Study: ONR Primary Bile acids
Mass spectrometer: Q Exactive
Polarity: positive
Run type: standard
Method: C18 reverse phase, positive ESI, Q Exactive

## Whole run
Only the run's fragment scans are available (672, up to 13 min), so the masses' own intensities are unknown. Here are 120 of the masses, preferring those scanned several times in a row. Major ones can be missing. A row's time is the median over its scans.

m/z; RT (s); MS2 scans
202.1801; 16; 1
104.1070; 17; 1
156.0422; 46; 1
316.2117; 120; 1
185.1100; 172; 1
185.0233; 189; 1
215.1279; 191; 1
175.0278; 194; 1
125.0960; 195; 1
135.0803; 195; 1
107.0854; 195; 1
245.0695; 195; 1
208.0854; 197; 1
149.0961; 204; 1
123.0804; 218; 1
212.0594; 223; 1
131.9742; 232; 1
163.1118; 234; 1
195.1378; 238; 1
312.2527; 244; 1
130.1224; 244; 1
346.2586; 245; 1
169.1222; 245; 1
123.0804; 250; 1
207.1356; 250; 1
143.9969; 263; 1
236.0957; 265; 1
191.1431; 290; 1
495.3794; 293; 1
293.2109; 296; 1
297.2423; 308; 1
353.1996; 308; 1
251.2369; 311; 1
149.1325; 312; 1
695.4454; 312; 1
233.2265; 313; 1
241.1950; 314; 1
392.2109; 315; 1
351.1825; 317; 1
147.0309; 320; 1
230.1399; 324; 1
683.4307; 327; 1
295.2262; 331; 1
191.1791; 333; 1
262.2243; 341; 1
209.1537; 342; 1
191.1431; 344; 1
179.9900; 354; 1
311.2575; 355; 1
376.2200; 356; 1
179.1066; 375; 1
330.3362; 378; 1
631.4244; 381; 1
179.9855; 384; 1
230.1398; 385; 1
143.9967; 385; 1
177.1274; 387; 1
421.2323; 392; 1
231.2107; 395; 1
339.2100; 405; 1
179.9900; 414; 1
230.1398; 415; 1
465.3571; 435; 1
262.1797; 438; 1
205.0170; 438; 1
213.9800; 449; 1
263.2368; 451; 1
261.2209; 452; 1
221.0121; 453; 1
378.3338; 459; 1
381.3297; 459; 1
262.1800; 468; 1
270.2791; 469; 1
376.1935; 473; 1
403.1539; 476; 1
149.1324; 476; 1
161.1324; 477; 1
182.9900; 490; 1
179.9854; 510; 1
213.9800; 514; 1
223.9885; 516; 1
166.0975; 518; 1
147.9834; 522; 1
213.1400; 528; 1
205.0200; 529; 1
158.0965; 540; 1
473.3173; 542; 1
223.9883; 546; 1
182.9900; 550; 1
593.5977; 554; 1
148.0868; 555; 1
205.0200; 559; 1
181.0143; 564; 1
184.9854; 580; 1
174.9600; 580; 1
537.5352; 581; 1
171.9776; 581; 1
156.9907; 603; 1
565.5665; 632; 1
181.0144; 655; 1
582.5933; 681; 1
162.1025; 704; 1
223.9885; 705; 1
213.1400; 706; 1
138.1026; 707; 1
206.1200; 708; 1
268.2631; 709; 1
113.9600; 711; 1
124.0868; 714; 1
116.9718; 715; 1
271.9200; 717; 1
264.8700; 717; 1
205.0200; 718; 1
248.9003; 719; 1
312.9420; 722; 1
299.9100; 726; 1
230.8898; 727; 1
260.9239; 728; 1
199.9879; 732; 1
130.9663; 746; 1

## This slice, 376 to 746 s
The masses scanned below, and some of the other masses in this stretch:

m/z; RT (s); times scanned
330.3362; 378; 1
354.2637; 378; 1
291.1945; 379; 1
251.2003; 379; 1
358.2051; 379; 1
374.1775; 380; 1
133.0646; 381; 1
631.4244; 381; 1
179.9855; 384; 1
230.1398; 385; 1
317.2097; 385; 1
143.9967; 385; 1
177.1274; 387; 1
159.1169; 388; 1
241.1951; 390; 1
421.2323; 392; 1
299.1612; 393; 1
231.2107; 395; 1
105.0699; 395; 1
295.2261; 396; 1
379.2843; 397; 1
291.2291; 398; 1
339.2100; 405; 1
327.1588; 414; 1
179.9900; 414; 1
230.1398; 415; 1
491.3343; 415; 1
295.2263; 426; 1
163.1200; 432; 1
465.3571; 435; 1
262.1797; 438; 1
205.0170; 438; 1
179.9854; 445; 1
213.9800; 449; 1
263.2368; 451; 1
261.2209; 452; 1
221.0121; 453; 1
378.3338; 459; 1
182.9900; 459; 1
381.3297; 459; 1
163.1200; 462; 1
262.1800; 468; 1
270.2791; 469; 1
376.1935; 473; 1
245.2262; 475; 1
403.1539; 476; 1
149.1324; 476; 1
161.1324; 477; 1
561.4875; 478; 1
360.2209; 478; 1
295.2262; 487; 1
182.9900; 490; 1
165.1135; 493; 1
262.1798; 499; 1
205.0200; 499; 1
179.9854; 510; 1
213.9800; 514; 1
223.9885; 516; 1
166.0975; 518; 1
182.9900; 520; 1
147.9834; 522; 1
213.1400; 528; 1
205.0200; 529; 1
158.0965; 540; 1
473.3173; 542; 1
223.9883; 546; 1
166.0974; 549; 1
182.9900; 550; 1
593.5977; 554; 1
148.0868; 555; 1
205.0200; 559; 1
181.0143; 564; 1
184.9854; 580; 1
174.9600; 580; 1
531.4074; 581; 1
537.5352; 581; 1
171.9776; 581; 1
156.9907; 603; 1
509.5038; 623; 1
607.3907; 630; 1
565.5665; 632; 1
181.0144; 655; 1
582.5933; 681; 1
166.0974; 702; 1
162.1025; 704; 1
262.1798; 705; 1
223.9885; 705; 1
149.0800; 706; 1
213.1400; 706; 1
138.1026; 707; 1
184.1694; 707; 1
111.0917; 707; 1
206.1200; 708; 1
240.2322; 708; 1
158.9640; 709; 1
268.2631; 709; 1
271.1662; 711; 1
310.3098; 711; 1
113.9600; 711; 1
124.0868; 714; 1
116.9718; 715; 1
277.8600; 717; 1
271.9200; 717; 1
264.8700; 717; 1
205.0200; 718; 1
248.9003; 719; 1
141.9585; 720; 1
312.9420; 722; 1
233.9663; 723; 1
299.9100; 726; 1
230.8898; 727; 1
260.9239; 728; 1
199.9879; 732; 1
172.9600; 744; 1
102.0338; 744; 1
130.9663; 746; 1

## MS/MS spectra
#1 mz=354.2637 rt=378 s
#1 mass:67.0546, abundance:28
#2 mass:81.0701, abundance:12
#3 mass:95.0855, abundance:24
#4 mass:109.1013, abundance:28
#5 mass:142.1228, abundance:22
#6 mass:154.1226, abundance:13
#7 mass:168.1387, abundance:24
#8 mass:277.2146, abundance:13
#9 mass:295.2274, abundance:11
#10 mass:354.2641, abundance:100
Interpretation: Ion formula C20H36NO4+; adduct and structure open.
Peak formulas, by exact mass:
  67.0546 = C5H7+
  81.0701 = C6H9+
  95.0855 = C7H11+
  109.1013 = C8H13+
  142.1228 = C8H16NO+
  154.1226 = C9H16NO+
  168.1387 = C10H18NO+ (C10H18O3 lost)
  295.2274 = C18H31O3+ (C2H5NO lost)
  354.2641 = C20H36NO4+ precursor

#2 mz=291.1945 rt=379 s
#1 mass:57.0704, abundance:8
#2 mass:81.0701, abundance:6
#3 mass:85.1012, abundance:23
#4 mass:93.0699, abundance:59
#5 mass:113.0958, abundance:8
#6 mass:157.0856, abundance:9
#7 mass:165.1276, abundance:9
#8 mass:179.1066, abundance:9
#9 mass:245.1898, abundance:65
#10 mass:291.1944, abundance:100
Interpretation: Tentative composition C18H27O3+.
Ranked candidates for C18H26O3 [M+H]+:
  13% CCC1C2CCC3=CC(=O)CCC3C2CCC1(C)C(=O)O
  3% Allahabadolactone B, CC=CC(O)C1OC(=O)C2(C)C1C=CC1CC(C)CCC12
  84% other
Peak formulas, by exact mass:
  57.0704 = C4H9+
  81.0701 = C6H9+
  85.1012 = C6H13+
  93.0699 = C7H9+ (C11H18O3 lost)
  113.0958 = C7H13O+ (C11H14O2 lost)
  157.0856 = C8H13O3+ (C10H14 lost)
  165.1276 = C11H17O+ (C7H10O2 lost)
  179.1066 = C11H15O2+ (C7H12O lost)
  245.1898 = C17H25O+ (CH2O2 lost)
  291.1944 = C18H27O3+ precursor

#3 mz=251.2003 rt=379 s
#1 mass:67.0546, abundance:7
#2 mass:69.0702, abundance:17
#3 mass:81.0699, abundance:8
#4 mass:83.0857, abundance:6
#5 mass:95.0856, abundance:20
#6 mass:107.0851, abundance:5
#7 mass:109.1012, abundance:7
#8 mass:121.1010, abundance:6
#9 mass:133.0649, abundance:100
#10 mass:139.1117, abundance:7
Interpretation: Ion formula C16H27O2+; adduct and structure open.
Peak formulas, by exact mass:
  67.0546 = C5H7+ (C11H20O2 lost)
  69.0702 = C5H9+ (C11H18O2 lost)
  81.0699 = C6H9+ (C10H18O2 lost)
  83.0857 = C6H11+ (C10H16O2 lost)
  95.0856 = C7H11+ (C9H16O2 lost)
  107.0851 = C8H11+ (C8H16O2 lost)
  109.1012 = C8H13+ (C8H14O2 lost)
  121.1010 = C9H13+ (C7H14O2 lost)
  133.0649 = C9H9O+
  139.1117 = C9H15O+ (C7H12O lost)

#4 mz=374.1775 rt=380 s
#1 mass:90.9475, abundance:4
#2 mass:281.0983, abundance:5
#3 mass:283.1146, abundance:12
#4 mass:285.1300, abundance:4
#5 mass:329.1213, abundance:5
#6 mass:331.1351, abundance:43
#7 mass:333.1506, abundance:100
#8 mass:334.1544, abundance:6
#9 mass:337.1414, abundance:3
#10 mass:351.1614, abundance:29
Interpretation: Likely metal adduct ion.

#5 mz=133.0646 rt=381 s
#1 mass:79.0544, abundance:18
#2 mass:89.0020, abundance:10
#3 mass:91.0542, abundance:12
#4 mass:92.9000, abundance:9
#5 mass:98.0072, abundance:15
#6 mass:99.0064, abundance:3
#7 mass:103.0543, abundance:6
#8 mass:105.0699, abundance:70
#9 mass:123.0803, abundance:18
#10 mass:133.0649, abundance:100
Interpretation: Ion formula C9H9O+; adduct and structure open. Likely class: Benzene and substituted derivatives.
Peak formulas, by exact mass:
  79.0544 = C6H7+ (C3H2O lost)
  91.0542 = C7H7+ (C2H2O lost)
  103.0543 = C8H7+ (CH2O lost)
  105.0699 = C8H9+ (CO lost)
  133.0649 = C9H9O+ precursor

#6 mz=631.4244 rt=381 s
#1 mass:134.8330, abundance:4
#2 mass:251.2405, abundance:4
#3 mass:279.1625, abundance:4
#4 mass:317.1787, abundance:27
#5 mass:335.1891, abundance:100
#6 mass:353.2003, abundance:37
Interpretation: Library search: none. Formula candidates: C34H63O8S+, score 0.09.

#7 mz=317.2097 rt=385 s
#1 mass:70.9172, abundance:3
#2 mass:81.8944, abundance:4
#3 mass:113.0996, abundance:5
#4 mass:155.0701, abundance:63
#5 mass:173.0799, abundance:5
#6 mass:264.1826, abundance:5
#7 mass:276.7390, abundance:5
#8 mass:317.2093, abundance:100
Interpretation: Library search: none. Formula candidates: C20H29O3+, score 0.18. Fragments with one fitting formula: 155.0701 C8H11O3+.

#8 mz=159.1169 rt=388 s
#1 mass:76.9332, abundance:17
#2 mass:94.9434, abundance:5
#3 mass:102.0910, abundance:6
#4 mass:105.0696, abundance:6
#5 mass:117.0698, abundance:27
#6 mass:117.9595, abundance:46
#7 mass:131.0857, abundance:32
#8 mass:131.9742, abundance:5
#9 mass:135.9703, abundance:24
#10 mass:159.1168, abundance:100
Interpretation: Tentative composition C12H15+.

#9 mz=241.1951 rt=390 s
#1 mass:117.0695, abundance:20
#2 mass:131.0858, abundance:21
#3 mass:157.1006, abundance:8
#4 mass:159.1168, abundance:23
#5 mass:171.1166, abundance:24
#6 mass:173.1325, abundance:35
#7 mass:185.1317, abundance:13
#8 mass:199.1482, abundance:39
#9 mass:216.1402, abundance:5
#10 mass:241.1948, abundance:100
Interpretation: Ion formula C18H25+; adduct and structure open.
Peak formulas, by exact mass:
  117.0695 = C9H9+ (C9H16 lost)
  131.0858 = C10H11+ (C8H14 lost)
  157.1006 = C12H13+ (C6H12 lost)
  159.1168 = C12H15+ (C6H10 lost)
  171.1166 = C13H15+ (C5H10 lost)
  173.1325 = C13H17+ (C5H8 lost)
  185.1317 = C14H17+ (C4H8 lost)
  199.1482 = C15H19+ (C3H6 lost)
  241.1948 = C18H25+ precursor

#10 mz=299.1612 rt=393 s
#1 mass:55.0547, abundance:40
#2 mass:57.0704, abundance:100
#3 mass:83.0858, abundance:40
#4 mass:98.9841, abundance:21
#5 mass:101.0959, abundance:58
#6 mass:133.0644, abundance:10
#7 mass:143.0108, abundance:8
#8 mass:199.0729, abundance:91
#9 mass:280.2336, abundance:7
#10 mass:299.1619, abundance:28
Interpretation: Bis(2-butoxyethyl) hydrogen phosphate, C12H27O6P, [M+H]+, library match (level 2). SMILES CCCCOCCOP(=O)(O)OCCOCCCC.
Peak formulas, by exact mass:
  55.0547 = C4H7+
  57.0704 = C4H9+
  83.0858 = C6H11+
  98.9841 = H4O4P+
  101.0959 = C6H13O+ (C6H15O5P lost)
  143.0108 = C2H8O5P+ (C10H20O lost)
  199.0729 = C6H16O5P+ (C6H12O lost)
  299.1619 = C12H28O6P+ precursor

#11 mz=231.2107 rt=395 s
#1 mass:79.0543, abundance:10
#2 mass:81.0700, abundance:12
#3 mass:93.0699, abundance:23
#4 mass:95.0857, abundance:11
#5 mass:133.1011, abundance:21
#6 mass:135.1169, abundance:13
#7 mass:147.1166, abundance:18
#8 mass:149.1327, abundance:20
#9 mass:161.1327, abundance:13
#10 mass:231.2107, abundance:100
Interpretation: Ion formula C17H27+; adduct and structure open.
Peak formulas, by exact mass:
  79.0543 = C6H7+ (C11H20 lost)
  81.0700 = C6H9+ (C11H18 lost)
  93.0699 = C7H9+ (C10H18 lost)
  95.0857 = C7H11+ (C10H16 lost)
  133.1011 = C10H13+ (C7H14 lost)
  135.1169 = C10H15+ (C7H12 lost)
  147.1166 = C11H15+ (C6H12 lost)
  149.1327 = C11H17+ (C6H10 lost)
  161.1327 = C12H17+ (C5H10 lost)
  231.2107 = C17H27+ precursor

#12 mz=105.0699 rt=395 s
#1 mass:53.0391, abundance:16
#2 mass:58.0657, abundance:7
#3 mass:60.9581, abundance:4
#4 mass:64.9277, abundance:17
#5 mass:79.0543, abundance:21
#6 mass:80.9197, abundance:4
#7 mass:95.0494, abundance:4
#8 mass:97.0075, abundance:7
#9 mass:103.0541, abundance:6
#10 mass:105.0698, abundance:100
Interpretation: Tentative composition C8H9+. May be an in-source fragment.

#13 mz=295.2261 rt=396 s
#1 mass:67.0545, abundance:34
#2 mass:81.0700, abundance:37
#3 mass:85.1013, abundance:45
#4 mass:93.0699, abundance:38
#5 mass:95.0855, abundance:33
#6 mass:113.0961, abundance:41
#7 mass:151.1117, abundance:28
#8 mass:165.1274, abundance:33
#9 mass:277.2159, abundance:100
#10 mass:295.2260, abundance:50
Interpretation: Ion C18H31O3+, likely [M+H]+ of C18H30O3; structure open. Likely class: Fatty Acyls.
Peak formulas, by exact mass:
  67.0545 = C5H7+
  81.0700 = C6H9+
  85.1013 = C6H13+
  93.0699 = C7H9+
  95.0855 = C7H11+
  113.0961 = C7H13O+ (C11H18O2 lost)
  151.1117 = C10H15O+ (C8H16O2 lost)
  165.1274 = C11H17O+ (C7H14O2 lost)
  277.2159 = C18H29O2+ (H2O lost)
  295.2260 = C18H31O3+ precursor

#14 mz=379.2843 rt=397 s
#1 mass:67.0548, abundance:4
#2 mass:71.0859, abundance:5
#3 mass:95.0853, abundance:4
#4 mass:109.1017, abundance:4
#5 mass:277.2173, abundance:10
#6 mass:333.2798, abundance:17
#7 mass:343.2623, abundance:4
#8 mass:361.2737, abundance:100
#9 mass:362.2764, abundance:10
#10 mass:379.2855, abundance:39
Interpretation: Ion formula C23H39O4+; adduct and structure open.
Peak formulas, by exact mass:
  71.0859 = C5H11+
  95.0853 = C7H11+
  109.1017 = C8H13+
  277.2173 = C18H29O2+ (C5H10O2 lost)
  333.2798 = C22H37O2+ (CH2O2 lost)
  361.2737 = C23H37O3+ (H2O lost)
  379.2855 = C23H39O4+ precursor

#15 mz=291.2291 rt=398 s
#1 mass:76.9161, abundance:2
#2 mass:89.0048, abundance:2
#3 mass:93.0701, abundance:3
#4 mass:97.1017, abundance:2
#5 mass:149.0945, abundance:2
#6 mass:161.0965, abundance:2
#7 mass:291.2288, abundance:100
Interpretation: Ion C17H32NaO2+, likely [M+Na]+ of C17H32O2; structure open. Another ion of the same compound would help confirm this.
Peak formulas, by exact mass:
  93.0701 = C7H9+
  97.1017 = C7H13+ (C10H19NaO2 lost)
  149.0945 = C8H14NaO+ (C9H18O lost)
  291.2288 = C17H32NaO2+ precursor

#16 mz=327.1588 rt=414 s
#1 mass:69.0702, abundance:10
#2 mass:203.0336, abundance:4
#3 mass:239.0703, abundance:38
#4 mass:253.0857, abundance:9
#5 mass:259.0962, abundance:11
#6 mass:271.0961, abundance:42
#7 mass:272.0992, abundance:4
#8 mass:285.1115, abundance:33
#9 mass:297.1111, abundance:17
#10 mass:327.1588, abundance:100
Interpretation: Ion C20H23O4+, likely [M+H]+ of C20H22O4; structure open. Likely class: Coumarins and derivatives.
Ranked candidates for C20H22O4 [M+H]+:
  40% Dentatin, C=CC(C)(C)c1c2c(c(OC)c3ccc(=O)oc13)C=CC(C)(C)O2
  24% C=CC(C)(C)c1c(OC)c2c(c3ccc(=O)oc13)OC(C)(C)C=C2
  36% other
Peak formulas, by exact mass:
  69.0702 = C5H9+
  203.0336 = C11H7O4+ (C9H16 lost)
  239.0703 = C15H11O3+ (C5H12O lost)
  253.0857 = C16H13O3+ (C4H10O lost)
  259.0962 = C15H15O4+ (C5H8 lost)
  271.0961 = C16H15O4+ (C4H8 lost)
  285.1115 = C17H17O4+ (C3H6 lost)
  297.1111 = C18H17O4+ (C2H6 lost)
  327.1588 = C20H23O4+ precursor

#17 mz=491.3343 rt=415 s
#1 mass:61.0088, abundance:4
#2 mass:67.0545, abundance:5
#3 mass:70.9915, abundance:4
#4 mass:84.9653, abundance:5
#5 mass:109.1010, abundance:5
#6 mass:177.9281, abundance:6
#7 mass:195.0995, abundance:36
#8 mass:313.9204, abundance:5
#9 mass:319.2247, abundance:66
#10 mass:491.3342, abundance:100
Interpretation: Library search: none. Formula candidates: C27H48NaO6+, score 0.10. Fragments with one fitting formula: 109.1010 C8H13+, 67.0545 C5H7+.

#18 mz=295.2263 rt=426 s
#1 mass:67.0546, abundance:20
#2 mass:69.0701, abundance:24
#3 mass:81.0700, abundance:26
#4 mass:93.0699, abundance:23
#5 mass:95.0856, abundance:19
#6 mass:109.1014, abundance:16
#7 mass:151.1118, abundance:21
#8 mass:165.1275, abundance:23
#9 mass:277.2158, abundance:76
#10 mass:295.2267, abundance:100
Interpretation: Ion formula C18H31O3+; adduct and structure open.
Peak formulas, by exact mass:
  67.0546 = C5H7+
  69.0701 = C5H9+
  81.0700 = C6H9+
  93.0699 = C7H9+
  95.0856 = C7H11+
  109.1014 = C8H13+ (C10H18O3 lost)
  151.1118 = C10H15O+ (C8H16O2 lost)
  165.1275 = C11H17O+ (C7H14O2 lost)
  277.2158 = C18H29O2+ (H2O lost)
  295.2267 = C18H31O3+ precursor

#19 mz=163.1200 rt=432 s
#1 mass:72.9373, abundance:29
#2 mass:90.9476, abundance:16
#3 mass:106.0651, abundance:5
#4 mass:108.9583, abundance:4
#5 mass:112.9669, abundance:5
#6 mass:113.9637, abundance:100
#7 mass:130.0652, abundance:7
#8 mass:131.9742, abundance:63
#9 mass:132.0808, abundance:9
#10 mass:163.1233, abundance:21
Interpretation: Likely inorganic or metal-containing ion.

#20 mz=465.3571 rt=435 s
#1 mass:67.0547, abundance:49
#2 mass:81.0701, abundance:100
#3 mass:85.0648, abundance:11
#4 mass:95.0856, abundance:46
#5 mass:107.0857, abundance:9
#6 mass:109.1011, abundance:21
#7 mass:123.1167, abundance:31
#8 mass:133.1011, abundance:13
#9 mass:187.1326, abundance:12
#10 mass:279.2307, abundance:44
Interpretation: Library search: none. Formula candidates: C28H49O5+, score 0.68. If right, neutral C28H48O5, [M+H]+. If C28H49O5+: assigned product ions: 187.1326 C10H19O3+, 133.1011 C10H13+, 123.1167 C9H15+, 109.1011 C8H13+, 107.0857 C8H11+, 95.0856 C7H11+, 85.0648 C5H9O+, 81.0701 C6H9+, 67.0547 C5H7+.

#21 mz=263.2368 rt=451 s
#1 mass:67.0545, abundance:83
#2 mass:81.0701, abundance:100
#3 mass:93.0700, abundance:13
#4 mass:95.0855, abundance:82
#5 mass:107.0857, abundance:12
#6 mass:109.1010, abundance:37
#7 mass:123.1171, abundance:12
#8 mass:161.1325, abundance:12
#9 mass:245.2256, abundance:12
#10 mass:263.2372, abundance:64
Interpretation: Ion formula C18H31O+; adduct and structure open. Likely class: Fatty Acyls.
Peak formulas, by exact mass:
  67.0545 = C5H7+ (C13H24O lost)
  81.0701 = C6H9+ (C12H22O lost)
  93.0700 = C7H9+ (C11H22O lost)
  95.0855 = C7H11+ (C11H20O lost)
  107.0857 = C8H11+ (C10H20O lost)
  109.1010 = C8H13+ (C10H18O lost)
  123.1171 = C9H15+ (C9H16O lost)
  161.1325 = C12H17+ (C6H14O lost)
  245.2256 = C18H29+ (H2O lost)
  263.2372 = C18H31O+ precursor

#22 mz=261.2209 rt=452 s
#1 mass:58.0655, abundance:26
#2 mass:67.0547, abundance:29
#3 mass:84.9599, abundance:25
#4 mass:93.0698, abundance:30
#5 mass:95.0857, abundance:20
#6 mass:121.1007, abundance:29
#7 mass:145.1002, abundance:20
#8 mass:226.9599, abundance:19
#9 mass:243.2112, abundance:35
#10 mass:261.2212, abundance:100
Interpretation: Ion formula C18H29O+; adduct and structure open.
Peak formulas, by exact mass:
  67.0547 = C5H7+ (C13H22O lost)
  93.0698 = C7H9+ (C11H20O lost)
  95.0857 = C7H11+ (C11H18O lost)
  121.1007 = C9H13+ (C9H16O lost)
  243.2112 = C18H27+ (H2O lost)
  261.2212 = C18H29O+ precursor

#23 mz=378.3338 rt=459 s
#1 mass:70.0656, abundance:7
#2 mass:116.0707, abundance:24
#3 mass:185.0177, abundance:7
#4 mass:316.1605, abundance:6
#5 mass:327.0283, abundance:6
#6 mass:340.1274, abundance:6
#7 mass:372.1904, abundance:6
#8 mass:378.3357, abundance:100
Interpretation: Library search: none. Formula: undetermined. Fragments with one fitting formula: 116.0707 C5H10NO2+, 70.0656 C4H8N+.

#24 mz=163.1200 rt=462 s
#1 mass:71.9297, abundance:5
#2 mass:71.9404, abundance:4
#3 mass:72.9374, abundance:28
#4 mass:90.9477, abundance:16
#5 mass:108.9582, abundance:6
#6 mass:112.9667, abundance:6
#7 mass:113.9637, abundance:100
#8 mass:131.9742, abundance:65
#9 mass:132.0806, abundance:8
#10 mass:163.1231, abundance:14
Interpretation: Likely inorganic or metal-containing ion.

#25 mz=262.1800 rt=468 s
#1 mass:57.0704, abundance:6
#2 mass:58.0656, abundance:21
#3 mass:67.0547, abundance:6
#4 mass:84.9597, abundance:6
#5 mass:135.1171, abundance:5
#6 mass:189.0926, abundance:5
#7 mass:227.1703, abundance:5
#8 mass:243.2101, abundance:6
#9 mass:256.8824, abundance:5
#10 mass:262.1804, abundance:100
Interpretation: Ion C16H24NO2+, likely [M+H]+ of C16H23NO2; structure open.
Peak formulas, by exact mass:
  57.0704 = C4H9+
  58.0656 = C3H8N+
  67.0547 = C5H7+ (C11H17NO2 lost)
  135.1171 = C10H15+ (C6H9NO2 lost)
  262.1804 = C16H24NO2+ precursor

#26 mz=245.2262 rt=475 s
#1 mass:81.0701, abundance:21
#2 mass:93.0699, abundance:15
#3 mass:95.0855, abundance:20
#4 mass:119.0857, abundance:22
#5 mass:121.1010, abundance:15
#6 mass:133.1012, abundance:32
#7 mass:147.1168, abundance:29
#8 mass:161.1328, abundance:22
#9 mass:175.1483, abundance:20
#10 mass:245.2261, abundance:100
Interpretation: Ion formula C18H29+; adduct and structure open.
Peak formulas, by exact mass:
  81.0701 = C6H9+ (C12H20 lost)
  93.0699 = C7H9+ (C11H20 lost)
  95.0855 = C7H11+ (C11H18 lost)
  119.0857 = C9H11+ (C9H18 lost)
  121.1010 = C9H13+ (C9H16 lost)
  133.1012 = C10H13+ (C8H16 lost)
  147.1168 = C11H15+ (C7H14 lost)
  161.1328 = C12H17+ (C6H12 lost)
  175.1483 = C13H19+ (C5H10 lost)
  245.2261 = C18H29+ precursor

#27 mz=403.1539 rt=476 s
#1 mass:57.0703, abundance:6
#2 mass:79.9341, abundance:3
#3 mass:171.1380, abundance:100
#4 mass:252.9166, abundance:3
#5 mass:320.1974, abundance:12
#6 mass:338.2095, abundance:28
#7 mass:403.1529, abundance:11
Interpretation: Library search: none. Formula candidates: C25H23O5+, score 0.31. Fragments with one fitting formula: 171.1380 C10H19O2+, 57.0703 C4H9+.

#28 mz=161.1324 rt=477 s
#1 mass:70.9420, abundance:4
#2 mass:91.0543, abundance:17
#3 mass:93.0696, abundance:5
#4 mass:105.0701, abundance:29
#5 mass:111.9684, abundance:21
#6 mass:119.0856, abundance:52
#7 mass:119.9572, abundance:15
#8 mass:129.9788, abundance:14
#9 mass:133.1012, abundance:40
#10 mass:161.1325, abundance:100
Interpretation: Ion formula C12H17+; adduct and structure open.
Ranked candidates for C12H18O [M+H-H2O]+:
  8% CC1(C)C2CC=C(C3(O)CC3)C1C2
  8% 2-ethenyl-6-ethylidenebicyclo[2.2.2]octan-2-ol, C=CC1(O)CC2CCC1C(=CC)C2
  84% other
Peak formulas, by exact mass:
  91.0543 = C7H7+ (C5H10 lost)
  93.0696 = C7H9+ (C5H8 lost)
  105.0701 = C8H9+ (C4H8 lost)
  119.0856 = C9H11+ (C3H6 lost)
  133.1012 = C10H13+ (C2H4 lost)
  161.1325 = C12H17+ precursor

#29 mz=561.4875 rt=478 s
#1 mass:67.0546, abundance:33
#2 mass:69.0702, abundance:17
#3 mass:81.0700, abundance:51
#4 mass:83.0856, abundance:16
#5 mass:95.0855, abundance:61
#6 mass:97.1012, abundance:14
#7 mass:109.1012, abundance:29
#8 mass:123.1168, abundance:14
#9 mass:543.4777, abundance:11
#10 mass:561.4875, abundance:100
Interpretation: Ion formula C36H65O4+; adduct and structure open.
Peak formulas, by exact mass:
  67.0546 = C5H7+
  69.0702 = C5H9+
  81.0700 = C6H9+
  83.0856 = C6H11+
  95.0855 = C7H11+
  97.1012 = C7H13+
  109.1012 = C8H13+
  123.1168 = C9H15+
  543.4777 = C36H63O3+ (H2O lost)
  561.4875 = C36H65O4+ precursor

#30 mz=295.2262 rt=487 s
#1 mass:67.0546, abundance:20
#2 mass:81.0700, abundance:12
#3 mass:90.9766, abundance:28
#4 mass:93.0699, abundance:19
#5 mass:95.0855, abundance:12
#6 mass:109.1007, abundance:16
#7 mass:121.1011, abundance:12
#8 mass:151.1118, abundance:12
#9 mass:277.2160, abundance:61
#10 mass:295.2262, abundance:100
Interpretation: Ion C18H31O3+, likely [M+H]+ of C18H30O3; structure open.
Peak formulas, by exact mass:
  67.0546 = C5H7+
  81.0700 = C6H9+
  93.0699 = C7H9+
  95.0855 = C7H11+
  109.1007 = C8H13+ (C10H18O3 lost)
  121.1011 = C9H13+ (C9H18O3 lost)
  151.1118 = C10H15O+ (C8H16O2 lost)
  277.2160 = C18H29O2+ (H2O lost)
  295.2262 = C18H31O3+ precursor

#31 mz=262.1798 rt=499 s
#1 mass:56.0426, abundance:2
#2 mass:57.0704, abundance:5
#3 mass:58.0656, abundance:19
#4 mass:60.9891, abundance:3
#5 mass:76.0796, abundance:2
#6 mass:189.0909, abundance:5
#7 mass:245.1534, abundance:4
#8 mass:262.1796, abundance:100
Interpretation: Ion formula C16H24NO2+; adduct and structure open.
Peak formulas, by exact mass:
  57.0704 = C4H9+
  58.0656 = C3H8N+
  189.0909 = C12H13O2+ (C4H11N lost)
  245.1534 = C16H21O2+ (NH3 lost)
  262.1796 = C16H24NO2+ precursor

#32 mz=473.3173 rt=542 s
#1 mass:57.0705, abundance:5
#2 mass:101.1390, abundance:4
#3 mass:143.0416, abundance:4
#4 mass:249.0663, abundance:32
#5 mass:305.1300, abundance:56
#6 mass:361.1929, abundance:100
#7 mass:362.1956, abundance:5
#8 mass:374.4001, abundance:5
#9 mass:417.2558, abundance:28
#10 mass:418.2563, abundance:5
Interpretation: Ion C29H46O3P+, likely [M+H]+ of C29H45O3P; structure open. Likely class: Benzene and substituted derivatives.
Ranked candidates for C29H45O3P [M+H]+:
  25% CC(C)(C)c1ccc(OP(C)(=O)Oc2ccc(C(C)(C)C)cc2C(C)(C)C)c(C(C)(C)C)c1
  14% bis(2,4-ditert-butylphenyl) methyl phosphite, COP(Oc1ccc(C(C)(C)C)cc1C(C)(C)C)Oc1ccc(C(C)(C)C)cc1C(C)(C)C
  11% Cc1cc(C(C)(C)C)c(OP(O)Oc2ccc(C(C)(C)C)cc2C(C)(C)C)c(C(C)(C)C)c1
  50% other
Peak formulas, by exact mass:
  57.0705 = C4H9+
  305.1300 = C17H22O3P+ (C12H24 lost)
  361.1929 = C21H30O3P+ (C8H16 lost)
  417.2558 = C25H38O3P+ (C4H8 lost)

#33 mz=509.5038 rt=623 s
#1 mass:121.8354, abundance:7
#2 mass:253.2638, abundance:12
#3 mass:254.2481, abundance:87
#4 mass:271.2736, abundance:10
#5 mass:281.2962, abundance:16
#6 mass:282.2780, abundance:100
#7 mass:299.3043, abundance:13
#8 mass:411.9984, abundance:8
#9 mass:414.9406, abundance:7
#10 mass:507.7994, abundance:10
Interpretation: Ion C32H65N2O2+, likely [M+H]+ of C32H64N2O2; structure open. Likely class: Fatty Acyls.
Ranked candidates for C32H64N2O2 [M+H]+:
  50% N-[2-(tetradecanoylamino)ethyl]hexadecanamide, CCCCCCCCCCCCCCCC(=O)NCCNC(=O)CCCCCCCCCCCCC
  50% other
Peak formulas, by exact mass:
  253.2638 = C16H33N2+
  254.2481 = C16H32NO+
  271.2736 = C16H35N2O+
  281.2962 = C18H37N2+
  282.2780 = C18H36NO+

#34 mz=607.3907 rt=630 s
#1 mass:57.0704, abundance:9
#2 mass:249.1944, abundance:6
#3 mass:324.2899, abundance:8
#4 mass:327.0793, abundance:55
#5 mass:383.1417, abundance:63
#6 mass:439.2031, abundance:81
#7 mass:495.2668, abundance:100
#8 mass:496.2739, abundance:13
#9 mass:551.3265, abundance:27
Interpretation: Ion C38H56O4P+, likely [M+H]+ of C38H55O4P; structure open. Likely class: Organic phosphoric acids and derivatives.
Ranked candidates for C38H55O4P [M+H]+:
  15% CC(C)(C)c1ccc(OP(=O)(Oc2ccc(C(C)(C)C)cc2C(C)(C)C)Oc2ccc(C(C)(C)C)cc2C(C)(C)C)cc1 (in silico)
  14% (2-tert-butylphenyl) bis(2,4-ditert-butylphenyl) phosphate, CC(C)(C)c1ccc(OP(=O)(Oc2ccccc2C(C)(C)C)Oc2ccc(C(C)(C)C)cc2C(C)(C)C)c(C(C)(C)C)c1
  71% other
Peak formulas, by exact mass:
  57.0704 = C4H9+
  383.1417 = C22H24O4P+
  439.2031 = C26H32O4P+ (C12H24 lost)
  495.2668 = C30H40O4P+ (C8H16 lost)
  496.2739 = C30H41O4P+•
  551.3265 = C34H48O4P+ (C4H8 lost)

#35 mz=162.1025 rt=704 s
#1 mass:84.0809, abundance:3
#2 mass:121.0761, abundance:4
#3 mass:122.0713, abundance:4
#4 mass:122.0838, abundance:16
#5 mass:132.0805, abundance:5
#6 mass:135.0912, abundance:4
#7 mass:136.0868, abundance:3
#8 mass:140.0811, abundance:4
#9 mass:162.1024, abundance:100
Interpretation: Ion formula C9H12N3+; adduct and structure open.
Peak formulas, by exact mass:
  84.0809 = C5H10N+ (C4H2N2 lost)
  121.0761 = C7H9N2+ (C2H3N lost)
  122.0713 = C6H8N3+ (C3H4 lost)
  122.0838 = C7H10N2+•
  135.0912 = C8H11N2+ (HCN lost)
  136.0868 = C7H10N3+ (C2H2 lost)
  162.1024 = C9H12N3+ precursor

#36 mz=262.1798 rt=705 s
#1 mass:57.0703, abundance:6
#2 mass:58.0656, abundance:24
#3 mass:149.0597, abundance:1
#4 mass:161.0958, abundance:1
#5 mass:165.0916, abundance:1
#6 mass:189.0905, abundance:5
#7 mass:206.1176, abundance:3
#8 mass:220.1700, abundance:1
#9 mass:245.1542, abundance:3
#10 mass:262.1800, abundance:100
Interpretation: Ion formula C16H24NO2+; adduct and structure open.
Peak formulas, by exact mass:
  57.0703 = C4H9+
  58.0656 = C3H8N+
  149.0597 = C9H9O2+ (C7H15N lost)
  165.0916 = C10H13O2+ (C6H11N lost)
  189.0905 = C12H13O2+ (C4H11N lost)
  206.1176 = C12H16NO2+ (C4H8 lost)
  245.1542 = C16H21O2+ (NH3 lost)
  262.1800 = C16H24NO2+ precursor

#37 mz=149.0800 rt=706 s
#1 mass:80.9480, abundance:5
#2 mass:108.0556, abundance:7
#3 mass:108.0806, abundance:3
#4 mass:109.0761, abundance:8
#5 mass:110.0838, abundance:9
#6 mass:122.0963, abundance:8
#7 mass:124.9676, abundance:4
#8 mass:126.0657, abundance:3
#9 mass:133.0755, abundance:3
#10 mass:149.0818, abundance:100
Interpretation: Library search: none. Formula: undetermined.

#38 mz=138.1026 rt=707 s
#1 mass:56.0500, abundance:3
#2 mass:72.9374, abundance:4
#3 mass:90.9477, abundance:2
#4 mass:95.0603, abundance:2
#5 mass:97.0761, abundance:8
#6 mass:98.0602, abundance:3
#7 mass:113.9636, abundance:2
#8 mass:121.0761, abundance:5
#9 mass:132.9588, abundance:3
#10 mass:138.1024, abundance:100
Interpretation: Ion formula C7H12N3+; adduct and structure open.
Peak formulas, by exact mass:
  56.0500 = C3H6N+ (C4H6N2 lost)
  95.0603 = C5H7N2+ (C2H5N lost)
  97.0761 = C5H9N2+ (C2H3N lost)
  121.0761 = C7H9N2+ (NH3 lost)
  138.1024 = C7H12N3+ precursor

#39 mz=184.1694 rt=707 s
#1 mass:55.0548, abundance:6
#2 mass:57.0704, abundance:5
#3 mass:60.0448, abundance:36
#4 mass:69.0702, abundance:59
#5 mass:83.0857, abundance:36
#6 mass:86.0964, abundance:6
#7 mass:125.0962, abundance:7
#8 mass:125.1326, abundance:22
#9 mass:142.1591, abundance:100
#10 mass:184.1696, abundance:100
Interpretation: Ion formula C11H22NO+; adduct and structure open.
Peak formulas, by exact mass:
  55.0548 = C4H7+ (C7H15NO lost)
  57.0704 = C4H9+ (C7H13NO lost)
  60.0448 = C2H6NO+ (C9H16 lost)
  69.0702 = C5H9+ (C6H13NO lost)
  83.0857 = C6H11+ (C5H11NO lost)
  86.0964 = C5H12N+ (C6H10O lost)
  125.0962 = C8H13O+ (C3H9N lost)
  125.1326 = C9H17+ (C2H5NO lost)
  142.1591 = C9H20N+ (C2H2O lost)
  184.1696 = C11H22NO+ precursor

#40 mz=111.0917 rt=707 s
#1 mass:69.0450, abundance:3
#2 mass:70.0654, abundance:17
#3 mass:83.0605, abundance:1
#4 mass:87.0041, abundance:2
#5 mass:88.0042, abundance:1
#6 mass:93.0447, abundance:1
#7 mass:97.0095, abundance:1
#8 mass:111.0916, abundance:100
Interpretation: Ion formula C6H11N2+; adduct and structure open.
Peak formulas, by exact mass:
  69.0450 = C3H5N2+ (C3H6 lost)
  70.0654 = C4H8N+ (C2H3N lost)
  83.0605 = C4H7N2+ (C2H4 lost)
  111.0916 = C6H11N2+ precursor

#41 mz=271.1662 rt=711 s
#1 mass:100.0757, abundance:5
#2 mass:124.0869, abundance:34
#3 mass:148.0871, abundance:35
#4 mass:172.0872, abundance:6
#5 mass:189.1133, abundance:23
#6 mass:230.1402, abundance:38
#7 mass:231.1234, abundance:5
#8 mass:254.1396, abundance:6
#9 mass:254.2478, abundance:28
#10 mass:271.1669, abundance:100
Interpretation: Ion formula C14H19N6+; adduct and structure open. Another ion of the same compound would help confirm this.
Peak formulas, by exact mass:
  124.0869 = C6H10N3+ (C8H9N3 lost)
  148.0871 = C8H10N3+ (C6H9N3 lost)
  172.0872 = C10H10N3+ (C4H9N3 lost)
  189.1133 = C10H13N4+ (C4H6N2 lost)
  230.1402 = C12H16N5+ (C2H3N lost)
  254.1396 = C14H16N5+ (NH3 lost)
  271.1669 = C14H19N6+ precursor

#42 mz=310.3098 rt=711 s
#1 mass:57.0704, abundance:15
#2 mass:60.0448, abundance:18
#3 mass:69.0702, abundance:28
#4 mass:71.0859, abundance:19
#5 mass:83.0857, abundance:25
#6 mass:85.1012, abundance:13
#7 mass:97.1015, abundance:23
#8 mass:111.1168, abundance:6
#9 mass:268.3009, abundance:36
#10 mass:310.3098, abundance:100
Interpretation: Ion formula C20H40NO+; adduct and structure open.
Peak formulas, by exact mass:
  57.0704 = C4H9+
  60.0448 = C2H6NO+
  69.0702 = C5H9+
  71.0859 = C5H11+
  83.0857 = C6H11+
  85.1012 = C6H13+
  97.1015 = C7H13+
  111.1168 = C8H15+ (C12H25NO lost)
  268.3009 = C18H38N+ (C2H2O lost)
  310.3098 = C20H40NO+ precursor

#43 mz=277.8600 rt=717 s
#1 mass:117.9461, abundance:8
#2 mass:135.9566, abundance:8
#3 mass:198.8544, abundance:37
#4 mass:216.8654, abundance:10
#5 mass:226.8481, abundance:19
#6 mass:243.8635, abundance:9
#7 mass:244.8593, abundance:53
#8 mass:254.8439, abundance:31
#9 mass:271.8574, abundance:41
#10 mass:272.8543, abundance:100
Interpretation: Likely inorganic or metal-containing ion.

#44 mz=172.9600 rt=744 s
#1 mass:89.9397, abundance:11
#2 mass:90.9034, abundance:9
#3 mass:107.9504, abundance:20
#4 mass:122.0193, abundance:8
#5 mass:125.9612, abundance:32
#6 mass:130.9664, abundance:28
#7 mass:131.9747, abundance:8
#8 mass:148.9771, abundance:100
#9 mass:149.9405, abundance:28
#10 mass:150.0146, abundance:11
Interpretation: Likely inorganic or metal-containing ion.

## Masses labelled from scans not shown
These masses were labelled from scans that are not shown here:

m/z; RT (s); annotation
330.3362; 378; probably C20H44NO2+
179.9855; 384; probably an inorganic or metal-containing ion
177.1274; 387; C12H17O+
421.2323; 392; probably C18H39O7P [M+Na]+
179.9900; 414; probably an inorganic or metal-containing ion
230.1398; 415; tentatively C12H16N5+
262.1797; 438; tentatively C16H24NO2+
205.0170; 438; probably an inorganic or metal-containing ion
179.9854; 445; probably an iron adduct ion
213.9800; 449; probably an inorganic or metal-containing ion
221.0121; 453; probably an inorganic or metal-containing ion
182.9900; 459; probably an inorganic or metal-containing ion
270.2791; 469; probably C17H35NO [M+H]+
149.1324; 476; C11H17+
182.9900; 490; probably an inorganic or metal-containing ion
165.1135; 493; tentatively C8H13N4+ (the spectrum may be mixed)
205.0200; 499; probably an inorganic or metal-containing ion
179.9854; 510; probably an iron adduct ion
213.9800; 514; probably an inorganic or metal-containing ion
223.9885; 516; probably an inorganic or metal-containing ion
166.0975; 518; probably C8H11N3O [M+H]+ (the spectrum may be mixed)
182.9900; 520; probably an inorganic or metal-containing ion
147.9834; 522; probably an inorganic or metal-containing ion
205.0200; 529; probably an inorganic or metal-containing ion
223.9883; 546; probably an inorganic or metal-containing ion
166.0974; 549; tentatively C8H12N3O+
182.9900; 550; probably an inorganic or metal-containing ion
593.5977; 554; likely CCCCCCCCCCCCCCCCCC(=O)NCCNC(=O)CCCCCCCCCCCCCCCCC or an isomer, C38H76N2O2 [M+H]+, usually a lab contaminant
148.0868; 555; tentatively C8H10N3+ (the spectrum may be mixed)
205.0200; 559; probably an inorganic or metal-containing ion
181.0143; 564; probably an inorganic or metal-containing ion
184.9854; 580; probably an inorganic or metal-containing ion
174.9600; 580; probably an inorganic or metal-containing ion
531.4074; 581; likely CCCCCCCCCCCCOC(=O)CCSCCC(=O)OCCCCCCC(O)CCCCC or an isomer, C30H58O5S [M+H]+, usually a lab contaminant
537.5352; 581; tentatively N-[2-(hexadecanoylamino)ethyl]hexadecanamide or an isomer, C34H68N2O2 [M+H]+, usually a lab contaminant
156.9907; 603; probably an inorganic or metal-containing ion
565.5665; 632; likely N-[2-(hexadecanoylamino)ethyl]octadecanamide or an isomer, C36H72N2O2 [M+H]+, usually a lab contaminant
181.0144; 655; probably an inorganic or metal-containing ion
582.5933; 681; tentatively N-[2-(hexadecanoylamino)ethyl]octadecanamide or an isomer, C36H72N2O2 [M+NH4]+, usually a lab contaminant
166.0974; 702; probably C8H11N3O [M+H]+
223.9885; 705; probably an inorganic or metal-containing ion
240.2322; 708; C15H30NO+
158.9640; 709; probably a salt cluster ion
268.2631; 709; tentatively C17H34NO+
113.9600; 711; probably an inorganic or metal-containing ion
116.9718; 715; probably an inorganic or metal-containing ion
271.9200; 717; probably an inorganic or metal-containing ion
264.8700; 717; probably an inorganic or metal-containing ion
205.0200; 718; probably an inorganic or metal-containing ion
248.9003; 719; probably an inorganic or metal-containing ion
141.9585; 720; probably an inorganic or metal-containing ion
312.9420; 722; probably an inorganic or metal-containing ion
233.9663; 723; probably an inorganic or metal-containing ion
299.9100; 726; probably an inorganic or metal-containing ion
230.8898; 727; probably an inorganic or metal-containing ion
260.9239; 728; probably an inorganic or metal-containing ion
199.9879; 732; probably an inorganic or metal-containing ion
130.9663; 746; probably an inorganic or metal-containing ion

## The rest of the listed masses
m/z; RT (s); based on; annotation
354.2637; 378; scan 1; C20H36NO4+
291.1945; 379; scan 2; tentatively C18H27O3+
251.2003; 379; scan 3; C16H27O2+
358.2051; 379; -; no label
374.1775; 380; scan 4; probably a metal adduct ion
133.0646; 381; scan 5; C9H9O+
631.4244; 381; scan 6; no label
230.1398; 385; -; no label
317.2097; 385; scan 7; no label
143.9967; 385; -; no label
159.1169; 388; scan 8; tentatively C12H15+
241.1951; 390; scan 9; C18H25+
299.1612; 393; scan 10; putatively Bis(2-butoxyethyl) hydrogen phosphate, C12H27O6P [M+H]+, usually a lab contaminant
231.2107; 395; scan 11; C17H27+
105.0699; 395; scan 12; tentatively C8H9+
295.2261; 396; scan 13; probably C18H30O3 [M+H]+
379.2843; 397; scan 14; C23H39O4+
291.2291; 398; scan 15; probably C17H32O2 [M+Na]+
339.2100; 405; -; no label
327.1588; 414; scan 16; probably C20H22O4 [M+H]+
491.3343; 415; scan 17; no label
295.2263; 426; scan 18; C18H31O3+
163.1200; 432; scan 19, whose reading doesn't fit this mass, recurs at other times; no label (perhaps background, or a peak's tail)
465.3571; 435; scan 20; no label
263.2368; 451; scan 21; C18H31O+
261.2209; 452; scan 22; C18H29O+
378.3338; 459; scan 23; no label
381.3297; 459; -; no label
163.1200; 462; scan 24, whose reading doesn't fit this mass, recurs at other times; no label (perhaps background, or a peak's tail)
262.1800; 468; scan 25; probably C16H23NO2 [M+H]+
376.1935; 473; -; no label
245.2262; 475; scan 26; C18H29+
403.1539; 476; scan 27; no label
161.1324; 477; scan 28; C12H17+
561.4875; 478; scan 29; C36H65O4+
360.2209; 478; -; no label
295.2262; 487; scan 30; probably C18H30O3 [M+H]+
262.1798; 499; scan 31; C16H24NO2+
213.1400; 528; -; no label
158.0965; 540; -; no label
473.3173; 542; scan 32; probably C29H45O3P [M+H]+
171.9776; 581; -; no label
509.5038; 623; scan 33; probably C32H64N2O2 [M+H]+
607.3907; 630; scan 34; probably C38H55O4P [M+H]+
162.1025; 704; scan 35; C9H12N3+
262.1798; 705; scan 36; C16H24NO2+
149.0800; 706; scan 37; no label
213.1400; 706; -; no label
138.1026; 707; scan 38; C7H12N3+
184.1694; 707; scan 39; C11H22NO+
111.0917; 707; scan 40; C6H11N2+
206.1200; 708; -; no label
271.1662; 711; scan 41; probably C14H19N6+
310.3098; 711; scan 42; C20H40NO+
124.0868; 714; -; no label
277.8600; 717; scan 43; probably an inorganic or metal-containing ion
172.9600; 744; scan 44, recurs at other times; probably an inorganic or metal-containing ion (perhaps background, or a peak's tail)
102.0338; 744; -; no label